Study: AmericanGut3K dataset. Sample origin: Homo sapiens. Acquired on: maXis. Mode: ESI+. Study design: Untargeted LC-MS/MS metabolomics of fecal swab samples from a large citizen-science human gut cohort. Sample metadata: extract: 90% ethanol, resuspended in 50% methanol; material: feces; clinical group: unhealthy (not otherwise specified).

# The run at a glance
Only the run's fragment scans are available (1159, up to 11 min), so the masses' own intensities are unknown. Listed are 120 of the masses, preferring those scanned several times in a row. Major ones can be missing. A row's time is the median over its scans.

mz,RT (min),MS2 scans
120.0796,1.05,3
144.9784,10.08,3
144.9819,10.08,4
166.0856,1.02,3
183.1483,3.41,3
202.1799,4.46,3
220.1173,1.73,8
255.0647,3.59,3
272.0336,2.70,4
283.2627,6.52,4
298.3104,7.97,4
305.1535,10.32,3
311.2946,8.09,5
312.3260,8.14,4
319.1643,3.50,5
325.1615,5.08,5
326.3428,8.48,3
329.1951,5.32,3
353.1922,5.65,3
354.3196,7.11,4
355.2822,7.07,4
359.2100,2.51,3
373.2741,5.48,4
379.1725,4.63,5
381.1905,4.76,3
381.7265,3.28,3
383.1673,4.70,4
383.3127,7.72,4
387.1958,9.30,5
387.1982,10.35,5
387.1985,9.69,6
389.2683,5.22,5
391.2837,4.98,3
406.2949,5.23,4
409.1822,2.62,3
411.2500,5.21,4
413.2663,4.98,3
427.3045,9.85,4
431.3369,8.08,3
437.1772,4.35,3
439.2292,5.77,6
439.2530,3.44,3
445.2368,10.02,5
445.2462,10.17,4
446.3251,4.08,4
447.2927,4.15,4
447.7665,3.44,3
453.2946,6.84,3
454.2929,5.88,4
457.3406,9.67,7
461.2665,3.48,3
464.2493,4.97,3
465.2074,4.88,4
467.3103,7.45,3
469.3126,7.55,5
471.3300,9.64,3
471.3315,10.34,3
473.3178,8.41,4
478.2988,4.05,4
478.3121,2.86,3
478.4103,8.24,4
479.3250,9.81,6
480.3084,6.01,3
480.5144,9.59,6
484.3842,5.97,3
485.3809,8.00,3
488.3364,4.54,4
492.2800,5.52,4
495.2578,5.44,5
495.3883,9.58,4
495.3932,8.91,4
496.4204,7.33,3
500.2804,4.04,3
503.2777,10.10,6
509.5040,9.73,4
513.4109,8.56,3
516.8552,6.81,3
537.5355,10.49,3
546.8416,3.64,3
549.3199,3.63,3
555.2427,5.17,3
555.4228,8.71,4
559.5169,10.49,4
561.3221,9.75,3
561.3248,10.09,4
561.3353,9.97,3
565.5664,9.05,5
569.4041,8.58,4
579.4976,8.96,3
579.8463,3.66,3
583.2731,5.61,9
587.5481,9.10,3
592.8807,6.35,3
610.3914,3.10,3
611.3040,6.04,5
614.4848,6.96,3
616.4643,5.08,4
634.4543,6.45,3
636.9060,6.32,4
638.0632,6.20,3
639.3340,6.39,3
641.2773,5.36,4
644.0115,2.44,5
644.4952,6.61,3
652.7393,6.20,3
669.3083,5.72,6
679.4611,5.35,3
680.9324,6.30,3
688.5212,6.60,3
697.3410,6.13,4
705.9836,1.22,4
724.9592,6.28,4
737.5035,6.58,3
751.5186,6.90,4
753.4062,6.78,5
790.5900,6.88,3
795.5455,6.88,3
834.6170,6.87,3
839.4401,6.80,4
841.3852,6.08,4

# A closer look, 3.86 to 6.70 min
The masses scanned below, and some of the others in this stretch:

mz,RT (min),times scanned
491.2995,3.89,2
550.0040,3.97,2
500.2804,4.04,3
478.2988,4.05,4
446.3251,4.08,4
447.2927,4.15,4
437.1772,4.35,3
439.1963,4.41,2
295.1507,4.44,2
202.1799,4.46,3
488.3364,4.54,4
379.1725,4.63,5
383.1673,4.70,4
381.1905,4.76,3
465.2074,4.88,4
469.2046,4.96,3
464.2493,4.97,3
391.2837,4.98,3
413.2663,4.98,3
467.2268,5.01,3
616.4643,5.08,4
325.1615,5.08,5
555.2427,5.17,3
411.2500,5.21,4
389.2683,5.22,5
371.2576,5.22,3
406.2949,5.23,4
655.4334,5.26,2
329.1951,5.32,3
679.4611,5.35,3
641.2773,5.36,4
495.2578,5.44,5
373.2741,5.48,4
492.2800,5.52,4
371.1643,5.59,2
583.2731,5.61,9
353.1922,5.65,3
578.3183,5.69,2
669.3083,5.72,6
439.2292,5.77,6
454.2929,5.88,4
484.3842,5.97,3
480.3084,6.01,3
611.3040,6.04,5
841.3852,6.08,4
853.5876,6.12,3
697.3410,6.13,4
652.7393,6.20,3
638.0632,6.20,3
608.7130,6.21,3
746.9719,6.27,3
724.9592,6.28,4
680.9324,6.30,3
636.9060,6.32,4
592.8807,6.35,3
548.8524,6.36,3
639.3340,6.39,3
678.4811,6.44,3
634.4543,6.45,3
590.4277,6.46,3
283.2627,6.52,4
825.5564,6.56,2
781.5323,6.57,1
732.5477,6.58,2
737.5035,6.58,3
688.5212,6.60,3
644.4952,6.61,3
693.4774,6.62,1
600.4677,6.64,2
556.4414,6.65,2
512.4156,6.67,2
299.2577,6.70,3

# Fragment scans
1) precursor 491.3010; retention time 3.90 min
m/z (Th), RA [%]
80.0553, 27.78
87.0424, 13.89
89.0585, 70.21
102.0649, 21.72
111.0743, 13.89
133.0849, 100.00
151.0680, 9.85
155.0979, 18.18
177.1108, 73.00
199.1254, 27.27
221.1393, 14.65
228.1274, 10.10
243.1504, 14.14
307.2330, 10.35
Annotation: Tentative composition C28H43O7+. A better scan would help confirm this.

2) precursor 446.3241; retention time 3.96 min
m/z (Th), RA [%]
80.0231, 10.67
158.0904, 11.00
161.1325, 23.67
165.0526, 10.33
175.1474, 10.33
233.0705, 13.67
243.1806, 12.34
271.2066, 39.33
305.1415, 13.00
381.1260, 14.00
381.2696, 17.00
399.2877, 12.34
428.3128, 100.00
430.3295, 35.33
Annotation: The ion is C27H44NO4+. A better scan would help confirm this. Confidence 0.94.
Assigned peaks:
- 161.1325 = C12H17+
- 175.1474 = C13H19+
- 271.2066 = C19H27O+
- 399.2877 = C26H39O3+ (loss of CH5NO)
- 428.3128 = C27H42NO3+ (loss of H2O)

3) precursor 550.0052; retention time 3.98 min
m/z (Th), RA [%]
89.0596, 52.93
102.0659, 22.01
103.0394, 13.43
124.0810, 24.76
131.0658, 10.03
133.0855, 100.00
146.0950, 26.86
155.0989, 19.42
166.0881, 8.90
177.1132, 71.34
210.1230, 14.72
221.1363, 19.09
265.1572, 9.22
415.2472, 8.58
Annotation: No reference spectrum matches. No formula scored well. By mass alone: 103.0394 C4H7O3+, 89.0596 C4H9O2+.

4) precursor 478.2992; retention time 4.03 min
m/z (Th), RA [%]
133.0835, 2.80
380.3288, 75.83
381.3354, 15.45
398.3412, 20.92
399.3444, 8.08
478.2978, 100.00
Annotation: Tentative composition C27H44NO4S+. Confidence 0.63. Class: Steroids and steroid derivatives.
Assigned peaks:
- 380.3288 = C27H42N+ (loss of H2O4S)
- 398.3412 = C27H44NO+ (loss of SO3)
- 478.2978 = C27H44NO4S+ precursor

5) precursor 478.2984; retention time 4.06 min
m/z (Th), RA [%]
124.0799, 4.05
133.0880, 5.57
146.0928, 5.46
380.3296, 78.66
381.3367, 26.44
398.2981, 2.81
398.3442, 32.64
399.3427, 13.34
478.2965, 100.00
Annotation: Tentative composition C27H44NO4S+. Confidence 0.63.
Assigned peaks:
- 380.3296 = C27H42N+ (loss of H2O4S)
- 381.3367 = C27H43N+•
- 478.2965 = C27H44NO4S+ precursor

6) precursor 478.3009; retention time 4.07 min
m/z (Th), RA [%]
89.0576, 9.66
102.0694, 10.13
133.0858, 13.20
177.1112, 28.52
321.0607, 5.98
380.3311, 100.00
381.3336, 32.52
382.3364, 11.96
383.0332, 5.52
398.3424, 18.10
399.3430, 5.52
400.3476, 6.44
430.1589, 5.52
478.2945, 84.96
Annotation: Tentative composition C27H44NO4S+. A better scan would help confirm this. Confidence 0.78.
Assigned peaks:
- 380.3311 = C27H42N+ (loss of H2O4S)
- 398.3424 = C27H44NO+ (loss of SO3)
- 478.2945 = C27H44NO4S+ precursor

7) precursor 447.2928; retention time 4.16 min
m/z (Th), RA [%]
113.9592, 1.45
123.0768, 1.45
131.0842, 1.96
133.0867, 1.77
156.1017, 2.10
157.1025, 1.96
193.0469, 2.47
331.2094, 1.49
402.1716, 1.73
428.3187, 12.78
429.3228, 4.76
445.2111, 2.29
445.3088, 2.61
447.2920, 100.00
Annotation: Tentative composition C21H44NaO8+. This ion alone may not settle the call.

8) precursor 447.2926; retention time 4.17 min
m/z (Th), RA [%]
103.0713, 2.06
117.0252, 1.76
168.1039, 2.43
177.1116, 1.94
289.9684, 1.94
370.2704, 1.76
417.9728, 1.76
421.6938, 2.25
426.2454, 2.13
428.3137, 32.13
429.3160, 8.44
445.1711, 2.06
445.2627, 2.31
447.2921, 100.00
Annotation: Tentative composition C21H44NaO8+. This ion alone may not settle the call.

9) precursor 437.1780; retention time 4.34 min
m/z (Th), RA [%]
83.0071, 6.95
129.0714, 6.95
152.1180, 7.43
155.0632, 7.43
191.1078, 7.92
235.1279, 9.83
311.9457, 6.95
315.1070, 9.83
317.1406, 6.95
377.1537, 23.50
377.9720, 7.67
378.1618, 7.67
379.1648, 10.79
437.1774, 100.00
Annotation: Tentative composition C20H30NaO9+. A better scan would help confirm this.

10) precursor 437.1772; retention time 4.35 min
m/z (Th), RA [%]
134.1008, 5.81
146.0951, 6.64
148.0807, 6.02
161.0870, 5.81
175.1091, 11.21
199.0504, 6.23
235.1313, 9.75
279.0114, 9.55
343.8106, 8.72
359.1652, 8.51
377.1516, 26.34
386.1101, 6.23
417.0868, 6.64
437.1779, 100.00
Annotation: Tentative composition C20H30NaO9+.

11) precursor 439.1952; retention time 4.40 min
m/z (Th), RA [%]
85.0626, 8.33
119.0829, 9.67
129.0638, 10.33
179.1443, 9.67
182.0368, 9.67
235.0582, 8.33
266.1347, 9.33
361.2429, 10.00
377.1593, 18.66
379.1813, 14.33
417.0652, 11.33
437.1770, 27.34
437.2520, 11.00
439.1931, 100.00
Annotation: Tentative composition C20H32NaO9+. A better scan would help confirm this.

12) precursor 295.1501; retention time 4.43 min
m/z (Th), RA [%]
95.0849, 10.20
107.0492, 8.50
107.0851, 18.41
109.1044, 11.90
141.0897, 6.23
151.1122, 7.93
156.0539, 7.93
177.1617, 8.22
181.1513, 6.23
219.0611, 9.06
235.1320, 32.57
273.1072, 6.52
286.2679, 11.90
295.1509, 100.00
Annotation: Likely formula C14H24O5 ([M+Na]+, ion C14H24NaO5+). A better scan would help confirm this. Confidence 0.74.
Chance of each structure for C14H24O5 [M+Na]+:
- CC(=O)OC1CC(C(C)(C)O)C(OC(C)=O)CC1C: 21%
- CC(=O)OCC(C)(OC(C)=O)C1CCC(CO)CC1 (in silico): 3%
- something else: 76%
Assigned peaks:
- 95.0849 = C7H11+
- 107.0492 = C7H7O+
- 107.0851 = C8H11+
- 141.0897 = C8H13O2+
- 151.1122 = C10H15O+
- 235.1320 = C14H19O3+
- 295.1509 = C14H24NaO5+ precursor

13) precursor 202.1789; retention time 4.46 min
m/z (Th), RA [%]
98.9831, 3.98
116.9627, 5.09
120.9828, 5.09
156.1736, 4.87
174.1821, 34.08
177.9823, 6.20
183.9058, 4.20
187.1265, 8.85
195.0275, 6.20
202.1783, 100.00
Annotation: The ion is C11H24NO2+. A better scan would help confirm this.

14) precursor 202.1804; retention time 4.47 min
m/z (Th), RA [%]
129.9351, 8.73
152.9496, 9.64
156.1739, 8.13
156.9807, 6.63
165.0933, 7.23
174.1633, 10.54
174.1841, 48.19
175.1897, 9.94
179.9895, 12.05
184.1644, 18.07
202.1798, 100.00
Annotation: Likely formula C11H23NO2 ([M+H]+, ion C11H24NO2+).

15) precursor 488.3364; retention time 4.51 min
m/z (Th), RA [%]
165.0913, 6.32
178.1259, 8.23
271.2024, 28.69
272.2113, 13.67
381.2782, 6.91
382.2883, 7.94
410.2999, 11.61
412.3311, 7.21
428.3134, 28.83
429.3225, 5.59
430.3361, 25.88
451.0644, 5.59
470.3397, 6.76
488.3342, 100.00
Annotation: Tentative composition C29H46NO5+.

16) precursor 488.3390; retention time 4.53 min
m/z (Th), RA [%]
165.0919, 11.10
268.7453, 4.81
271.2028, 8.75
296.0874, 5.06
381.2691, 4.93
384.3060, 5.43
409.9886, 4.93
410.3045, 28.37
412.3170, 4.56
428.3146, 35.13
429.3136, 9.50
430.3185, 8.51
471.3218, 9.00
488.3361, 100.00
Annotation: The ion is C29H46NO5+. A better scan would help confirm this.

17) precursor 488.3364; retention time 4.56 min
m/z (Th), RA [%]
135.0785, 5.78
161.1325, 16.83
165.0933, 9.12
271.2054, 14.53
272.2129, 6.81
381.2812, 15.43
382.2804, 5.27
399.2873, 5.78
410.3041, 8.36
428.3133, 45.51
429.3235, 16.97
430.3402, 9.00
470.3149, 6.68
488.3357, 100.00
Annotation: Tentative composition C29H46NO5+. Confidence 0.81.
Assigned peaks:
- 161.1325 = C12H17+
- 271.2054 = C19H27O+
- 272.2129 = C19H28O+•
- 399.2873 = C26H39O3+ (loss of C3H7NO2)
- 410.3041 = C27H40NO2+ (loss of C2H6O3)
- 428.3133 = C27H42NO3+ (loss of C2H4O2)
- 429.3235 = C27H43NO3+•
- 488.3357 = C29H46NO5+ precursor

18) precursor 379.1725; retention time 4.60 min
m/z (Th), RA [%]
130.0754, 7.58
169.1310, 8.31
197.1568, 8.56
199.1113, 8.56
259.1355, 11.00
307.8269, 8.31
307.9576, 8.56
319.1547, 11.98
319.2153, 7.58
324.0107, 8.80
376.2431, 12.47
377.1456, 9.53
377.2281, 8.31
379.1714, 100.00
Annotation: The ion is C18H28NaO7+. A better scan would help confirm this.

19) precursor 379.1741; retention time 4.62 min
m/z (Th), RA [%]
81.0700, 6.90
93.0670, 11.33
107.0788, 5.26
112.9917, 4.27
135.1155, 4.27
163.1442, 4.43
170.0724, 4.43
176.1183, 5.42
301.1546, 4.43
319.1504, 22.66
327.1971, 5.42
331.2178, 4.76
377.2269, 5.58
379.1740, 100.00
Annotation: The ion is C18H28NaO7+. A better scan would help confirm this.

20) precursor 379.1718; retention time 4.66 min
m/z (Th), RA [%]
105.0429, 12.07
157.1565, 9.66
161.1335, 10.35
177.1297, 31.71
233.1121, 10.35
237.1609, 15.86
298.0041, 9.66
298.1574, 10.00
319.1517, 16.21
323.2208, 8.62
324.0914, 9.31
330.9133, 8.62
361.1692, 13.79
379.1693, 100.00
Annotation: Tentative composition C18H28NaO7+. A better scan would help confirm this.

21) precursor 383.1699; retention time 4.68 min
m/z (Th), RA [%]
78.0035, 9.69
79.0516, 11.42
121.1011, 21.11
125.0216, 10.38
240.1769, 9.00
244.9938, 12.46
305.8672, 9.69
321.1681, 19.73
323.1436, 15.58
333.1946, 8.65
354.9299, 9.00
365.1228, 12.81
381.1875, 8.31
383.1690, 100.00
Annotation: Tentative composition C17H28NaO8+. A better scan would help confirm this.

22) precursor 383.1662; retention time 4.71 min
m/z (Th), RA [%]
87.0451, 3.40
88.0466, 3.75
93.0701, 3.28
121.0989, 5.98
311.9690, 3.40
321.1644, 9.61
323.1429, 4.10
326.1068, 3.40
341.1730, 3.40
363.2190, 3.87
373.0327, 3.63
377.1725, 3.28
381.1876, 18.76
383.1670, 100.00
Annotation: Tentative composition C17H28NaO8+. A better scan would help confirm this.

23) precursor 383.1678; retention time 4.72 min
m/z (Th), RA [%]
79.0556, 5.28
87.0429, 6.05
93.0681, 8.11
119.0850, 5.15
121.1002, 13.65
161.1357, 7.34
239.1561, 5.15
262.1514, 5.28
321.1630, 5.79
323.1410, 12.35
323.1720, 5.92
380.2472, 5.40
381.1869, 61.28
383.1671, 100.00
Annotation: Tentative composition C17H28NaO8+. A better scan would help confirm this.

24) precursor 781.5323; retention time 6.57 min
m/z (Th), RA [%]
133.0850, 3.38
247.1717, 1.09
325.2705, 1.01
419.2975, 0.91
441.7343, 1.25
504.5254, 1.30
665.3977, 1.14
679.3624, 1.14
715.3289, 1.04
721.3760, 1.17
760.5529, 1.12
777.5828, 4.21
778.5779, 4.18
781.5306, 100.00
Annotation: Tentative composition C38H78NaO14+. This ion alone may not settle the call.

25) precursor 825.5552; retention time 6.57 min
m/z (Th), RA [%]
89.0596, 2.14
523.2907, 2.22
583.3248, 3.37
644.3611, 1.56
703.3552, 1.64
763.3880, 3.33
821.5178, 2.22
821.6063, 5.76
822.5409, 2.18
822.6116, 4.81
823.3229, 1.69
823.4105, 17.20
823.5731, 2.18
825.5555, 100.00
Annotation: Tentative composition C40H82NaO15+. This ion alone may not settle the call.

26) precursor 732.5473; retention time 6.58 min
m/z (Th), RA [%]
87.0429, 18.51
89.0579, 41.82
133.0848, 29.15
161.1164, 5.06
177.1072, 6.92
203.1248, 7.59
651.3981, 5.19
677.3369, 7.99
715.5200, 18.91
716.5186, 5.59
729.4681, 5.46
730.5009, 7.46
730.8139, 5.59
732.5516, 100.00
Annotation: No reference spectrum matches. No formula scored well. Precursor loses NH3 to 715.5200. By mass alone: 87.0429 C4H7O2+.

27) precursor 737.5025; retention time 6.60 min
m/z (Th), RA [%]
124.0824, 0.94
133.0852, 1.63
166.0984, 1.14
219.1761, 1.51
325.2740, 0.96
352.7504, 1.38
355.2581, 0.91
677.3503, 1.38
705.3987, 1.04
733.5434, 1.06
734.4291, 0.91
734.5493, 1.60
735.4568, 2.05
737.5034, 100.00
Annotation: The ion is C36H74NaO13+. This ion alone may not settle the call.

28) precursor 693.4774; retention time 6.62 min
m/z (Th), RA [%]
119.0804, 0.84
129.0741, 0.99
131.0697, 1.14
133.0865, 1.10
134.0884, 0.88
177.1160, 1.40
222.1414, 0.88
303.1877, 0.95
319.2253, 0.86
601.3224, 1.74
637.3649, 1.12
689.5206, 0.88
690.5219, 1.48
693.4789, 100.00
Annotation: Tentative composition C36H69O12+. A better scan would help confirm this.

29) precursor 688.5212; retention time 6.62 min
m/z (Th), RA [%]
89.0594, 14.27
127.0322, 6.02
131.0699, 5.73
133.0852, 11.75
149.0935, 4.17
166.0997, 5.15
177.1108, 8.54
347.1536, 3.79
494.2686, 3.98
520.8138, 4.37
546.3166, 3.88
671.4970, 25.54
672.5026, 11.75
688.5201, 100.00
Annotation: Tentative composition C34H74NO12+.

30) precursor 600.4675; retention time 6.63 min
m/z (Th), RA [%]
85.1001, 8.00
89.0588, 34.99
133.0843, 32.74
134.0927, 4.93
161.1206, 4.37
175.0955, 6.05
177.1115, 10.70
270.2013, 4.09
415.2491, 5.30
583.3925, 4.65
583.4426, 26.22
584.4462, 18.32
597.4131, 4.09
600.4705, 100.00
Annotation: [M+NH4]+ of C30H62O10; a weak lead is Polidocanol, CCCCCCCCCCCCOCCOCCOCCOCCOCCOCCOCCOCCOCCO or something close to it. Confidence 0.61.
Assigned peaks:
- 85.1001 = C6H13+
- 89.0588 = C4H9O2+
- 161.1206 = C11H15N+•
- 175.0955 = C8H15O4+
- 177.1115 = C8H17O4+
- 583.4426 = C30H63O10+ (loss of NH3)
- 600.4705 = C30H66NO10+ precursor

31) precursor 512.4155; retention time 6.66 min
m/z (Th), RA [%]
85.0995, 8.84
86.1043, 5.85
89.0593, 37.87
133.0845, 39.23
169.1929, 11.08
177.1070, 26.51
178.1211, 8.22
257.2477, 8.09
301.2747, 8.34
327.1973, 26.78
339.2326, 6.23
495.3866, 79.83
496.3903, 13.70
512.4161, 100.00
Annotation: Tentative composition C26H58NO8+. A better scan would help confirm this.

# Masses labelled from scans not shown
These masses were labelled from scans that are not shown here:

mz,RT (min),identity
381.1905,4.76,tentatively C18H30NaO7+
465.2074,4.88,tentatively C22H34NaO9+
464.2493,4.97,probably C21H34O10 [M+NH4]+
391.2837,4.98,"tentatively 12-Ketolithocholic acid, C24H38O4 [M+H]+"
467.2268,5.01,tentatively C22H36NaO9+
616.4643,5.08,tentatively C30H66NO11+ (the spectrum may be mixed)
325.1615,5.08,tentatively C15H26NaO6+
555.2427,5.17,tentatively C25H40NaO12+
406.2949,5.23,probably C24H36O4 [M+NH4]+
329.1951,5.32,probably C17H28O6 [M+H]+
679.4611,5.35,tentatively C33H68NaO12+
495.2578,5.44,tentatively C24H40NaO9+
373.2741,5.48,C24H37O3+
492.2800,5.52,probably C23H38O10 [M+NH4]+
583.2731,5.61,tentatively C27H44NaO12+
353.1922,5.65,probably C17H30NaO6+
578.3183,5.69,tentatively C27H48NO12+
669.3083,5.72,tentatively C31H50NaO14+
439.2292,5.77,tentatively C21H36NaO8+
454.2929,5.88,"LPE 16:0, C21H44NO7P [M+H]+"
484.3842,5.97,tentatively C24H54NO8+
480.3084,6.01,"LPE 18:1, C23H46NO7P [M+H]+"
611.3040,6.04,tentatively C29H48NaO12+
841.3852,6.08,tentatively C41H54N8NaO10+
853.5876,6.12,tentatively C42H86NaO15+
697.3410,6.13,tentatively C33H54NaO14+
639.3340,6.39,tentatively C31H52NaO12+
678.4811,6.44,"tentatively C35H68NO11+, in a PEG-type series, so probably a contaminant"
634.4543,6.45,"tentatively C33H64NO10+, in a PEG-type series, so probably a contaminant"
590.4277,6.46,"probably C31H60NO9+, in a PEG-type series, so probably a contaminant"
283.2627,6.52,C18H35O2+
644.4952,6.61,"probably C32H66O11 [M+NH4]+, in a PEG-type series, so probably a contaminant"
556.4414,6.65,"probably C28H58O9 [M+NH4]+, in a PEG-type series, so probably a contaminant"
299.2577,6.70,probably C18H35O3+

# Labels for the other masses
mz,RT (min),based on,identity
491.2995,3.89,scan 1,"tentatively C28H43O7+, in a PEG-type series, so probably a contaminant"
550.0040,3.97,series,"likely a PEG-type polymer or detergent, one of a series 44.026 Da apart in neutral mass"
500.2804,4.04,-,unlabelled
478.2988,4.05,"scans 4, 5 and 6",tentatively C27H44NO4S+
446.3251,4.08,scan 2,probably C27H44NO4+
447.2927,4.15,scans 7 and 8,tentatively C21H44NaO8+
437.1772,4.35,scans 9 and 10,tentatively C20H30NaO9+
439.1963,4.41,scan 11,tentatively C20H32NaO9+
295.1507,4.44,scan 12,probably C14H24O5 [M+Na]+
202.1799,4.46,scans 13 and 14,probably C11H23NO2 [M+H]+
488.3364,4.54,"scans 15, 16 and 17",tentatively C29H46NO5+
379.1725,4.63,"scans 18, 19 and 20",probably C18H28NaO7+
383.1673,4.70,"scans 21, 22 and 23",tentatively C17H28NaO8+
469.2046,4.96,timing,probably [M+Na]+ of the molecule that gives 464.2493 (C21H34O10)
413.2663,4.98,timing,probably [M+Na]+ of the molecule that gives 391.2837 (tentatively 12-Ketolithocholic acid)
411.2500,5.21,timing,probably [M+Na]+ of the molecule that gives 406.2949 (C24H36O4)
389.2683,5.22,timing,probably [M+H]+ of the molecule that gives 406.2949 (C24H36O4)
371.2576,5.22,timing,probably [M+H-H2O]+ of the molecule that gives 406.2949 (C24H36O4)
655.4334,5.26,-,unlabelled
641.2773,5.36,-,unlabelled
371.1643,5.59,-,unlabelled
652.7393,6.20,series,"likely a PEG-type polymer or detergent, one of a series 44.026 Da apart in neutral mass"
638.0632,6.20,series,"likely a PEG-type polymer or detergent, one of a series 44.026 Da apart in neutral mass"
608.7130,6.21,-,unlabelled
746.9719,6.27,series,"likely a PEG-type polymer or detergent, one of a series 44.026 Da apart in neutral mass"
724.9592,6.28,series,"likely a PEG-type polymer or detergent, one of a series 44.026 Da apart in neutral mass"
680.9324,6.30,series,"likely a PEG-type polymer or detergent, one of a series 44.026 Da apart in neutral mass"
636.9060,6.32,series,"likely a PEG-type polymer or detergent, one of a series 44.026 Da apart in neutral mass"
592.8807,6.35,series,"likely a PEG-type polymer or detergent, one of a series 44.026 Da apart in neutral mass"
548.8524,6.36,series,"likely a PEG-type polymer or detergent, one of a series 44.026 Da apart in neutral mass"
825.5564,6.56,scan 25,tentatively C40H82NaO15+
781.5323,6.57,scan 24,tentatively C38H78NaO14+
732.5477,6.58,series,"likely a PEG-type polymer or detergent, one of a series 44.026 Da apart in neutral mass"
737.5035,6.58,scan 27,probably C36H74NaO13+
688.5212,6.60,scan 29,"tentatively C34H74NO12+, in a PEG-type series, so probably a contaminant"
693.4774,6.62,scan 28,tentatively C36H69O12+
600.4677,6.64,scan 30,"tentatively Polidocanol or an isomer, C30H62O10 [M+NH4]+, usually a lab contaminant"
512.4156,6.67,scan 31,"tentatively C26H58NO8+, in a PEG-type series, so probably a contaminant"

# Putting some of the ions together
- At 4.97 min, 2 masses probably come from one molecule, C21H34O10: 464.2493 [M+NH4]+ and 469.2046 [M+Na]+.
- At 4.98 min, 2 masses probably come from one molecule, tentatively 12-Ketolithocholic acid (C24H38O4): 391.2837 [M+H]+ and 413.2663 [M+Na]+.
- At 5.23 min, 4 masses probably come from one molecule, C24H36O4: 406.2949 [M+NH4]+, 389.2683 [M+H]+, 411.2500 [M+Na]+ and 371.2576 [M+H-H2O]+.